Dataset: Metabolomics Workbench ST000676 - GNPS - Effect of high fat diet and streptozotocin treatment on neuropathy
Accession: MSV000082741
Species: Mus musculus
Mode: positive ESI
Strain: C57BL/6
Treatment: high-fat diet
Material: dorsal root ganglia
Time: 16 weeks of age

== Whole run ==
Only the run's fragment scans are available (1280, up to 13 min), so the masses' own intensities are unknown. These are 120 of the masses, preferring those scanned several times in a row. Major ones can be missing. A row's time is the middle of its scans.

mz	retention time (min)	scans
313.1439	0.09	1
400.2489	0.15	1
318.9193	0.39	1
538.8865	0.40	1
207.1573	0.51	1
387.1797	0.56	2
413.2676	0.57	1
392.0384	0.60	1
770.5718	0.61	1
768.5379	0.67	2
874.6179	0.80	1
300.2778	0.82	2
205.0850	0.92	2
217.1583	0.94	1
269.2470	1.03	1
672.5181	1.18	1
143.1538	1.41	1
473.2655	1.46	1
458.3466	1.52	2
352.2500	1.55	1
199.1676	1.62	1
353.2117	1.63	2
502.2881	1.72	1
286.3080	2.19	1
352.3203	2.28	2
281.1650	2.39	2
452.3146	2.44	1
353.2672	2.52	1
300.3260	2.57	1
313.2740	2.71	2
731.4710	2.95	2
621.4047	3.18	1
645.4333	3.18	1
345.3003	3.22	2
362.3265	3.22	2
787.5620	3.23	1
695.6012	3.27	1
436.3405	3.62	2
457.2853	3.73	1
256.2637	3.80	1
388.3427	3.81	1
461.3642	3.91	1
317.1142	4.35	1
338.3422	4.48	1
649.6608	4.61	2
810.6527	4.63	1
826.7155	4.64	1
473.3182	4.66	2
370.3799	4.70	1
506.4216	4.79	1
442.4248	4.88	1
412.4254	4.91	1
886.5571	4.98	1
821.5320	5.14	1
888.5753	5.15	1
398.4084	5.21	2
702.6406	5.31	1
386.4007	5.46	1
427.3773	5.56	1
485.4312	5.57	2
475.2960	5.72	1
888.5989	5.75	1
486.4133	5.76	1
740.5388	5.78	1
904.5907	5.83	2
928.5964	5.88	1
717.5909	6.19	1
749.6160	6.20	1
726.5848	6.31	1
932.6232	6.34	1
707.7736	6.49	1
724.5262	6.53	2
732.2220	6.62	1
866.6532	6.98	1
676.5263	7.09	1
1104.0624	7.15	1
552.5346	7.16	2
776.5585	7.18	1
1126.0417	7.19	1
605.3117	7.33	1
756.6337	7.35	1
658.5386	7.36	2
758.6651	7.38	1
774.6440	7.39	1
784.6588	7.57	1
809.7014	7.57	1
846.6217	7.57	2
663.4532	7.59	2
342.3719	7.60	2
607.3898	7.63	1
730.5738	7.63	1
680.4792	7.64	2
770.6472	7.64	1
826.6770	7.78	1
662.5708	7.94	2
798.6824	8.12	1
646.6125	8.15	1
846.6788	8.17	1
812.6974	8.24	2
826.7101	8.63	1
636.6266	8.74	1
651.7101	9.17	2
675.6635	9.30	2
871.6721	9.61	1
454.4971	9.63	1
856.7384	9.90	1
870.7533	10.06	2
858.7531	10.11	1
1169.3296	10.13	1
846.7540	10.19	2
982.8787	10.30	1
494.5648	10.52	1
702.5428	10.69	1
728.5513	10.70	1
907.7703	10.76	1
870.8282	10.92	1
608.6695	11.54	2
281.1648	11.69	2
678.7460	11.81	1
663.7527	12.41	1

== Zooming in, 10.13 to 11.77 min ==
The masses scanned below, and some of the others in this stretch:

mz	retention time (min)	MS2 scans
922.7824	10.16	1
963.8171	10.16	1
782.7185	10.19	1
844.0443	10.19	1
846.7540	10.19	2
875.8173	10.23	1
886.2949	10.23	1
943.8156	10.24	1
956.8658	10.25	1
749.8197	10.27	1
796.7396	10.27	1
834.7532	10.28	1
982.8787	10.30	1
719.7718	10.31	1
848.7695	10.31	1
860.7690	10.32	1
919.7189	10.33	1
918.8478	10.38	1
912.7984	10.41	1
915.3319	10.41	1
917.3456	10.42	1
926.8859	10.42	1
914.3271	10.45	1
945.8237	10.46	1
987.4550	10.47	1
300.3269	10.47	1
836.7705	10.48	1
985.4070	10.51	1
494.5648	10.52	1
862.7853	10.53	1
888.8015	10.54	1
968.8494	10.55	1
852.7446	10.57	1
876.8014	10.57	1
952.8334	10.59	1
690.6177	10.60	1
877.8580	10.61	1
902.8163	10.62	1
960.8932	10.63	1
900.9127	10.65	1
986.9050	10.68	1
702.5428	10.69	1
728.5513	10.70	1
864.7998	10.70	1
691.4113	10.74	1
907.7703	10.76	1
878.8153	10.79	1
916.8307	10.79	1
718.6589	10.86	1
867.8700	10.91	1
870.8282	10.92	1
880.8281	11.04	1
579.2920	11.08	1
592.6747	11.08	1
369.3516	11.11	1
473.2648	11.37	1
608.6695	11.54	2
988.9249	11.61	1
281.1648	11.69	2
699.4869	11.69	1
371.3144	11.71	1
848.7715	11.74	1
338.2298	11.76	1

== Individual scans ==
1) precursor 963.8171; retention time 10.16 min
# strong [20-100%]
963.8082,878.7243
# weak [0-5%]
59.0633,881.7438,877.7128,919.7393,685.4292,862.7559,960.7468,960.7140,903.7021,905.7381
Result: Ion formula probably C61H107N2O6+. This ion alone may not settle the call.
Peak assignments:
  m/z 963.8082 C61H107N2O6+ precursor
  m/z 878.7243 C56H96NO6+ (loss of C5H11N)

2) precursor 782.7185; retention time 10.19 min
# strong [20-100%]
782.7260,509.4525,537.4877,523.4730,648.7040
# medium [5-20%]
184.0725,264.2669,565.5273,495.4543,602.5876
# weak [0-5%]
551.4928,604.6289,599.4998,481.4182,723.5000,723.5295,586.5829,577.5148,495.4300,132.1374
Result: Ion formula probably C48H96NO6+. This scan alone may not settle the call.
Peak assignments:
  m/z 782.7260 C48H96NO6+ precursor
  m/z 648.7040 C44H90NO+
  m/z 537.4877 C34H65O4+
  m/z 523.4730 C33H63O4+
  m/z 509.4525 C32H61O4+
  m/z 264.2669 C18H34N+

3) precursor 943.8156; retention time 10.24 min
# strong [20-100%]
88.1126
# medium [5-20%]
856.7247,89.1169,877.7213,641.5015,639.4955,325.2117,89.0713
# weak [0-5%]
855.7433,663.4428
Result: Small ions: 89.0713 C3H9N2O+, 88.1126 C5H14N+.

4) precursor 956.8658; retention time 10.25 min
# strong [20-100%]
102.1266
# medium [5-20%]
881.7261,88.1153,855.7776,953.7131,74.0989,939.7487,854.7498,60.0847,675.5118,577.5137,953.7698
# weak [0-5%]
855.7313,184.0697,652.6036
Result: Ion formula probably C61H114NO6+. This scan alone may not settle the call.
Peak assignments:
  m/z 855.7776 C56H103O5+
  m/z 652.6036 C44H78NO2+

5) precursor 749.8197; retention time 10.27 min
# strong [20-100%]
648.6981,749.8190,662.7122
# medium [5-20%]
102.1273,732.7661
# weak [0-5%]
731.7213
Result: Small ions: 102.1273 C6H16N+. Candidate ion formulas, none certain: C50H105N2O+ 0.19.

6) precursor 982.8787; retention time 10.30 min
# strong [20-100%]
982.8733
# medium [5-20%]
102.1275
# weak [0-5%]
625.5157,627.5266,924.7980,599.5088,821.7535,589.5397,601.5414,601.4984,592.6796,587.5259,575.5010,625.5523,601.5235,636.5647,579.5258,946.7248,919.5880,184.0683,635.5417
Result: The ion is C63H116NO6+.
Peak assignments:
  m/z 982.8733 C63H116NO6+ precursor
  m/z 924.7980 C59H106NO6+ (loss of C4H10)
  m/z 821.7535 C52H101O6+
  m/z 625.5523 C42H73O3+
  m/z 625.5157 C41H69O4+
  m/z 601.5414 C36H73O6+
  m/z 589.5397 C35H73O6+
  m/z 575.5010 C37H67O4+

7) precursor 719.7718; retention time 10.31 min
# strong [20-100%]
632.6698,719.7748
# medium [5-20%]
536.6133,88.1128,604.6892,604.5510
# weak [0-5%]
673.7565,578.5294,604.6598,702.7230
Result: Small ions: 88.1128 C5H14N+. Candidate ion formulas, none certain: C48H99N2O+ 0.27.

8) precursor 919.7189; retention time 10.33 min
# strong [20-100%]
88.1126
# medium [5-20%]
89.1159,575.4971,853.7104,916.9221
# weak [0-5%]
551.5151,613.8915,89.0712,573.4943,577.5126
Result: Ion formula probably C57H100KO6+. This ion alone may not settle the call.

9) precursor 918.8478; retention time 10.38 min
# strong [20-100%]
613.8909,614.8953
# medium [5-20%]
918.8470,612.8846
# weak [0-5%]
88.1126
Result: Ion formula probably C58H112NO6+. This scan alone may not settle the call. Much of the strong signal is not assigned to this ion.

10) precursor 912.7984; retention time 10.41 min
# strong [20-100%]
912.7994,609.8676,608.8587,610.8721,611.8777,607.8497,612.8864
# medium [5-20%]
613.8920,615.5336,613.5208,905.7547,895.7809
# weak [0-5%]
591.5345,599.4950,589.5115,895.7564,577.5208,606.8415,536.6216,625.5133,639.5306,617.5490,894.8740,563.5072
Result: Ion formula probably C58H106NO6+. Much of the strong signal is not assigned to this ion.

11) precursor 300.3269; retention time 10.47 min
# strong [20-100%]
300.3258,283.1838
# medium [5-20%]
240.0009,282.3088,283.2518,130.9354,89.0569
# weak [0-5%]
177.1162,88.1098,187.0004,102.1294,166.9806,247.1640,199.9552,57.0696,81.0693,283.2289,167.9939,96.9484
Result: Small ions: 81.0693 C6H9+, 57.0696 C4H9+.

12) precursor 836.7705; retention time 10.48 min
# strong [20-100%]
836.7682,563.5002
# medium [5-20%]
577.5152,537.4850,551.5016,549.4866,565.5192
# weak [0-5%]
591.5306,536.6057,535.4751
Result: Lipid: TG 49:1 (C52H98O6, [M+NH4]+).
Peak assignments:
  m/z 836.7682 C52H102NO6+ precursor
  m/z 591.5306 C38H71O4+
  m/z 577.5152 C37H69O4+
  m/z 565.5192 C36H69O4+
  m/z 563.5002 C36H67O4+
  m/z 551.5016 C35H67O4+
  m/z 549.4866 C35H65O4+
  m/z 537.4850 C34H65O4+

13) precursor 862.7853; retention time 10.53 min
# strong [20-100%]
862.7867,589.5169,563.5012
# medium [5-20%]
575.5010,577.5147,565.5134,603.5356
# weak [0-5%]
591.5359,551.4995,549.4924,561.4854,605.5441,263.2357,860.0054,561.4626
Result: triacylglycerol; TG 51:2; C54H100O6; [M+NH4]+. Only the total of carbons and double bonds is known.
Peak assignments:
  m/z 862.7867 C54H104NO6+ precursor
  m/z 603.5356 C39H71O4+
  m/z 591.5359 C38H71O4+
  m/z 589.5169 C38H69O4+
  m/z 577.5147 C37H69O4+
  m/z 575.5010 C37H67O4+
  m/z 563.5012 C36H67O4+
  m/z 561.4854 C36H65O4+
  m/z 551.4995 C35H67O4+

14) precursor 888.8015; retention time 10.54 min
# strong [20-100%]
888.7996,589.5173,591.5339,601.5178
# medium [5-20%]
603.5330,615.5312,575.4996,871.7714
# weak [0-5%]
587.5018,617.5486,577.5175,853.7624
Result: Level 3: TG 53:3 | C56H102O6 | [M+NH4]+. Only the total of carbons and double bonds is known.
Peak assignments:
  m/z 888.7996 C56H106NO6+ precursor
  m/z 871.7714 C56H103O6+ (loss of NH3)
  m/z 617.5486 C40H73O4+
  m/z 615.5312 C40H71O4+
  m/z 603.5330 C39H71O4+
  m/z 601.5178 C39H69O4+
  m/z 591.5339 C38H71O4+
  m/z 589.5173 C38H69O4+
  m/z 587.5018 C38H67O4+
  m/z 575.4996 C37H67O4+

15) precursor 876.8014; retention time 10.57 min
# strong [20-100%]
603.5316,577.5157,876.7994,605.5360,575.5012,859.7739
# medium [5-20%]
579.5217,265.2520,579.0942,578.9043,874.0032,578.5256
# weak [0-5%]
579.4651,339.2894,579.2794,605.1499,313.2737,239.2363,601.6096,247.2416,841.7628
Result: The ion is C55H106NO6+. Class: Glycerolipids.
Peak assignments:
  m/z 876.7994 C55H106NO6+ precursor
  m/z 859.7739 C55H103O6+ (loss of NH3)
  m/z 605.5360 C38H71NO4+•
  m/z 603.5316 C39H71O4+
  m/z 577.5157 C37H69O4+
  m/z 575.5012 C37H67O4+
  m/z 339.2894 C21H39O3+
  m/z 265.2520 C18H33O+

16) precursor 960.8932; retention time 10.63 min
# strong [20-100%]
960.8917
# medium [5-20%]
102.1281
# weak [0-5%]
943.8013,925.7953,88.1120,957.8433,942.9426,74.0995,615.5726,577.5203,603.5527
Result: Ion formula probably C61H118NO6+.
Peak assignments:
  m/z 960.8917 C61H118NO6+ precursor
  m/z 615.5726 C41H75O3+

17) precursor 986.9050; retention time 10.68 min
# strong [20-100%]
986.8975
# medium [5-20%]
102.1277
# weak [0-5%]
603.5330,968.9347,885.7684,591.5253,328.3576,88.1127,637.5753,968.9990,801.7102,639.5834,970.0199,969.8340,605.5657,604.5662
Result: Small ions: 102.1277 C6H16N+, 88.1127 C5H14N+.

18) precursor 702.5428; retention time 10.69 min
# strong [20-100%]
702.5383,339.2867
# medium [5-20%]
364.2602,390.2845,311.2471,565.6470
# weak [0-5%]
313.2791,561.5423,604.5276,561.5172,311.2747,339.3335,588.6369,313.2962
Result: The ion is C39H77NO7P+.

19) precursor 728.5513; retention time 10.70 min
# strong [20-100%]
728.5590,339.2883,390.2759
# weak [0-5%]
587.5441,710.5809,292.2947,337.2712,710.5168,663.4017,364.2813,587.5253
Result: Ion formula probably C41H77NO7P+. What was isolated is the M+2 isotope of that ion.

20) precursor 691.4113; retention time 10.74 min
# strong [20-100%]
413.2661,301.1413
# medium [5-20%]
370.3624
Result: Ion formula probably C40H60NaO8+.

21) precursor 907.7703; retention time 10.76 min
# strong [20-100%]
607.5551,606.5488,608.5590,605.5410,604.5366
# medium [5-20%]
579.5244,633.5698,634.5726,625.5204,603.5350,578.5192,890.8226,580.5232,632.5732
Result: Ion formula probably C57H104NaO6+. This ion alone may not settle the call.

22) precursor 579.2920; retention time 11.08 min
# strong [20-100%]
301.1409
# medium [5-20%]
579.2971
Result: The ion is C32H44NaO8+. This scan alone may not settle the call.
Peak assignments:
  m/z 579.2971 C32H44NaO8+ precursor
  m/z 301.1409 C16H22NaO4+

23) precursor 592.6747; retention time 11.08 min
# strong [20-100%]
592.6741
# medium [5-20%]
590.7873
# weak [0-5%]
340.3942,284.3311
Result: Ion formula probably C41H86N+.

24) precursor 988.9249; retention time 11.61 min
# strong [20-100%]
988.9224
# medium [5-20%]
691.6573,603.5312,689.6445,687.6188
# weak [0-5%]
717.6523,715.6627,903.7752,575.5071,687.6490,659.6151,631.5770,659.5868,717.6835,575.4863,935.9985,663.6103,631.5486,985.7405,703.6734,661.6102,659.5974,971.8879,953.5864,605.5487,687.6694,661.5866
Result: The ion is C63H122NO6+.
Peak assignments:
  m/z 988.9224 C63H122NO6+ precursor
  m/z 715.6627 C47H87O4+
  m/z 691.6573 C45H87O4+
  m/z 689.6445 C45H85O4+
  m/z 687.6490 C42H87O6+
  m/z 687.6188 C44H81NO4+•
  m/z 661.6102 C43H81O4+
  m/z 659.6151 C40H83O6+
  m/z 659.5974 C43H79O4+
  m/z 659.5868 C42H77NO4+•
  m/z 605.5487 C39H73O4+
  m/z 603.5312 C39H71O4+
  m/z 575.4863 C36H65NO4+•

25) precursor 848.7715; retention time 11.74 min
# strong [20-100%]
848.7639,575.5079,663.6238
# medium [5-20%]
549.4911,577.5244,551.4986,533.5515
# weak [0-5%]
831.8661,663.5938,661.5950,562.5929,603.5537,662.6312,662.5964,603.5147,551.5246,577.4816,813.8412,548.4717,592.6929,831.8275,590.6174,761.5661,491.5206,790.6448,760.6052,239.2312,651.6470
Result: The ion is C53H102NO6+. This scan alone may not settle the call.
Peak assignments:
  m/z 848.7639 C53H102NO6+ precursor
  m/z 663.6238 C43H83O4+
  m/z 663.5938 C42H79O5+
  m/z 603.5537 C36H75O6+
  m/z 577.4816 C36H65O5+
  m/z 562.5929 C38H76NO+

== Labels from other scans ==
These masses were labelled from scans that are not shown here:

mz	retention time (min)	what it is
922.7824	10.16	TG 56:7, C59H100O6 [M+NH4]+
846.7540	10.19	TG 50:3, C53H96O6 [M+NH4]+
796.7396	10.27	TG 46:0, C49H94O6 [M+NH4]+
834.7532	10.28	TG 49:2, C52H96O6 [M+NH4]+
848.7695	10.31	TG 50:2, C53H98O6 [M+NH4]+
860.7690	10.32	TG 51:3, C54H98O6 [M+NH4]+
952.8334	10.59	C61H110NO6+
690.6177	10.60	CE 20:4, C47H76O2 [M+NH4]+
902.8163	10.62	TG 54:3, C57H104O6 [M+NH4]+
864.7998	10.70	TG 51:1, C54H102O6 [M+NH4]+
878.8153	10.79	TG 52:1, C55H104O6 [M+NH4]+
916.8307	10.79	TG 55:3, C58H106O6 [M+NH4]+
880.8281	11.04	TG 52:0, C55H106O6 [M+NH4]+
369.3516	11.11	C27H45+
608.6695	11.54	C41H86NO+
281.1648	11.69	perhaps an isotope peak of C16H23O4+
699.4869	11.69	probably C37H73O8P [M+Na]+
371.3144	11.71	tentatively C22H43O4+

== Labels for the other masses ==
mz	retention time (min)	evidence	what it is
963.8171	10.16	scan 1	tentatively C61H107N2O6+
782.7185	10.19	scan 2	tentatively C48H96NO6+
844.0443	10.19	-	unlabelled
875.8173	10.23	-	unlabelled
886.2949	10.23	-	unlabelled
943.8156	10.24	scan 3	unlabelled
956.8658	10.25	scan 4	tentatively C61H114NO6+
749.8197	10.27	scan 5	unlabelled
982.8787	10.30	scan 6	C63H116NO6+
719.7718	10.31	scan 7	unlabelled
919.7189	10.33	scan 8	tentatively C57H100KO6+
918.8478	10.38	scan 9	tentatively C58H112NO6+ (the spectrum may be mixed)
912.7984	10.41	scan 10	tentatively C58H106NO6+ (the spectrum may be mixed)
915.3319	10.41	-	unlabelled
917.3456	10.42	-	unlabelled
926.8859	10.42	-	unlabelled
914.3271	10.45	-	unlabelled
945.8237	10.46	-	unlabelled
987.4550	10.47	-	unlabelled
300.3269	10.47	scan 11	unlabelled
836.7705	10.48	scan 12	TG 49:1, C52H98O6 [M+NH4]+
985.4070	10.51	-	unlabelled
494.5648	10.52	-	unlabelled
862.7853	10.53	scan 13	TG 51:2, C54H100O6 [M+NH4]+
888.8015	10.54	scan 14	TG 53:3, C56H102O6 [M+NH4]+
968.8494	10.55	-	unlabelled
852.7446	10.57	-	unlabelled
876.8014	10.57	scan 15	C55H106NO6+
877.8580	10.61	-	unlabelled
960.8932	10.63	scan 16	tentatively C61H118NO6+
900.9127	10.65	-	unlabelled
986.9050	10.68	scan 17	unlabelled
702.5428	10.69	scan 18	probably C39H77NO7P+
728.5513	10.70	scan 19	perhaps an isotope peak of C41H77NO7P+
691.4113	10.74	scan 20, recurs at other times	tentatively C40H60NaO8+ (perhaps background, or a peak's tail)
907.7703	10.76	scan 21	tentatively C57H104NaO6+
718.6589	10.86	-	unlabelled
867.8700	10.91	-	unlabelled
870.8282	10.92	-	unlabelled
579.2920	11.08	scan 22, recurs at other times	probably C32H44NaO8+ (perhaps background, or a peak's tail)
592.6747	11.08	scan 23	tentatively C41H86N+
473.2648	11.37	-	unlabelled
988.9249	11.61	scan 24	C63H122NO6+
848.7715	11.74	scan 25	probably C53H102NO6+
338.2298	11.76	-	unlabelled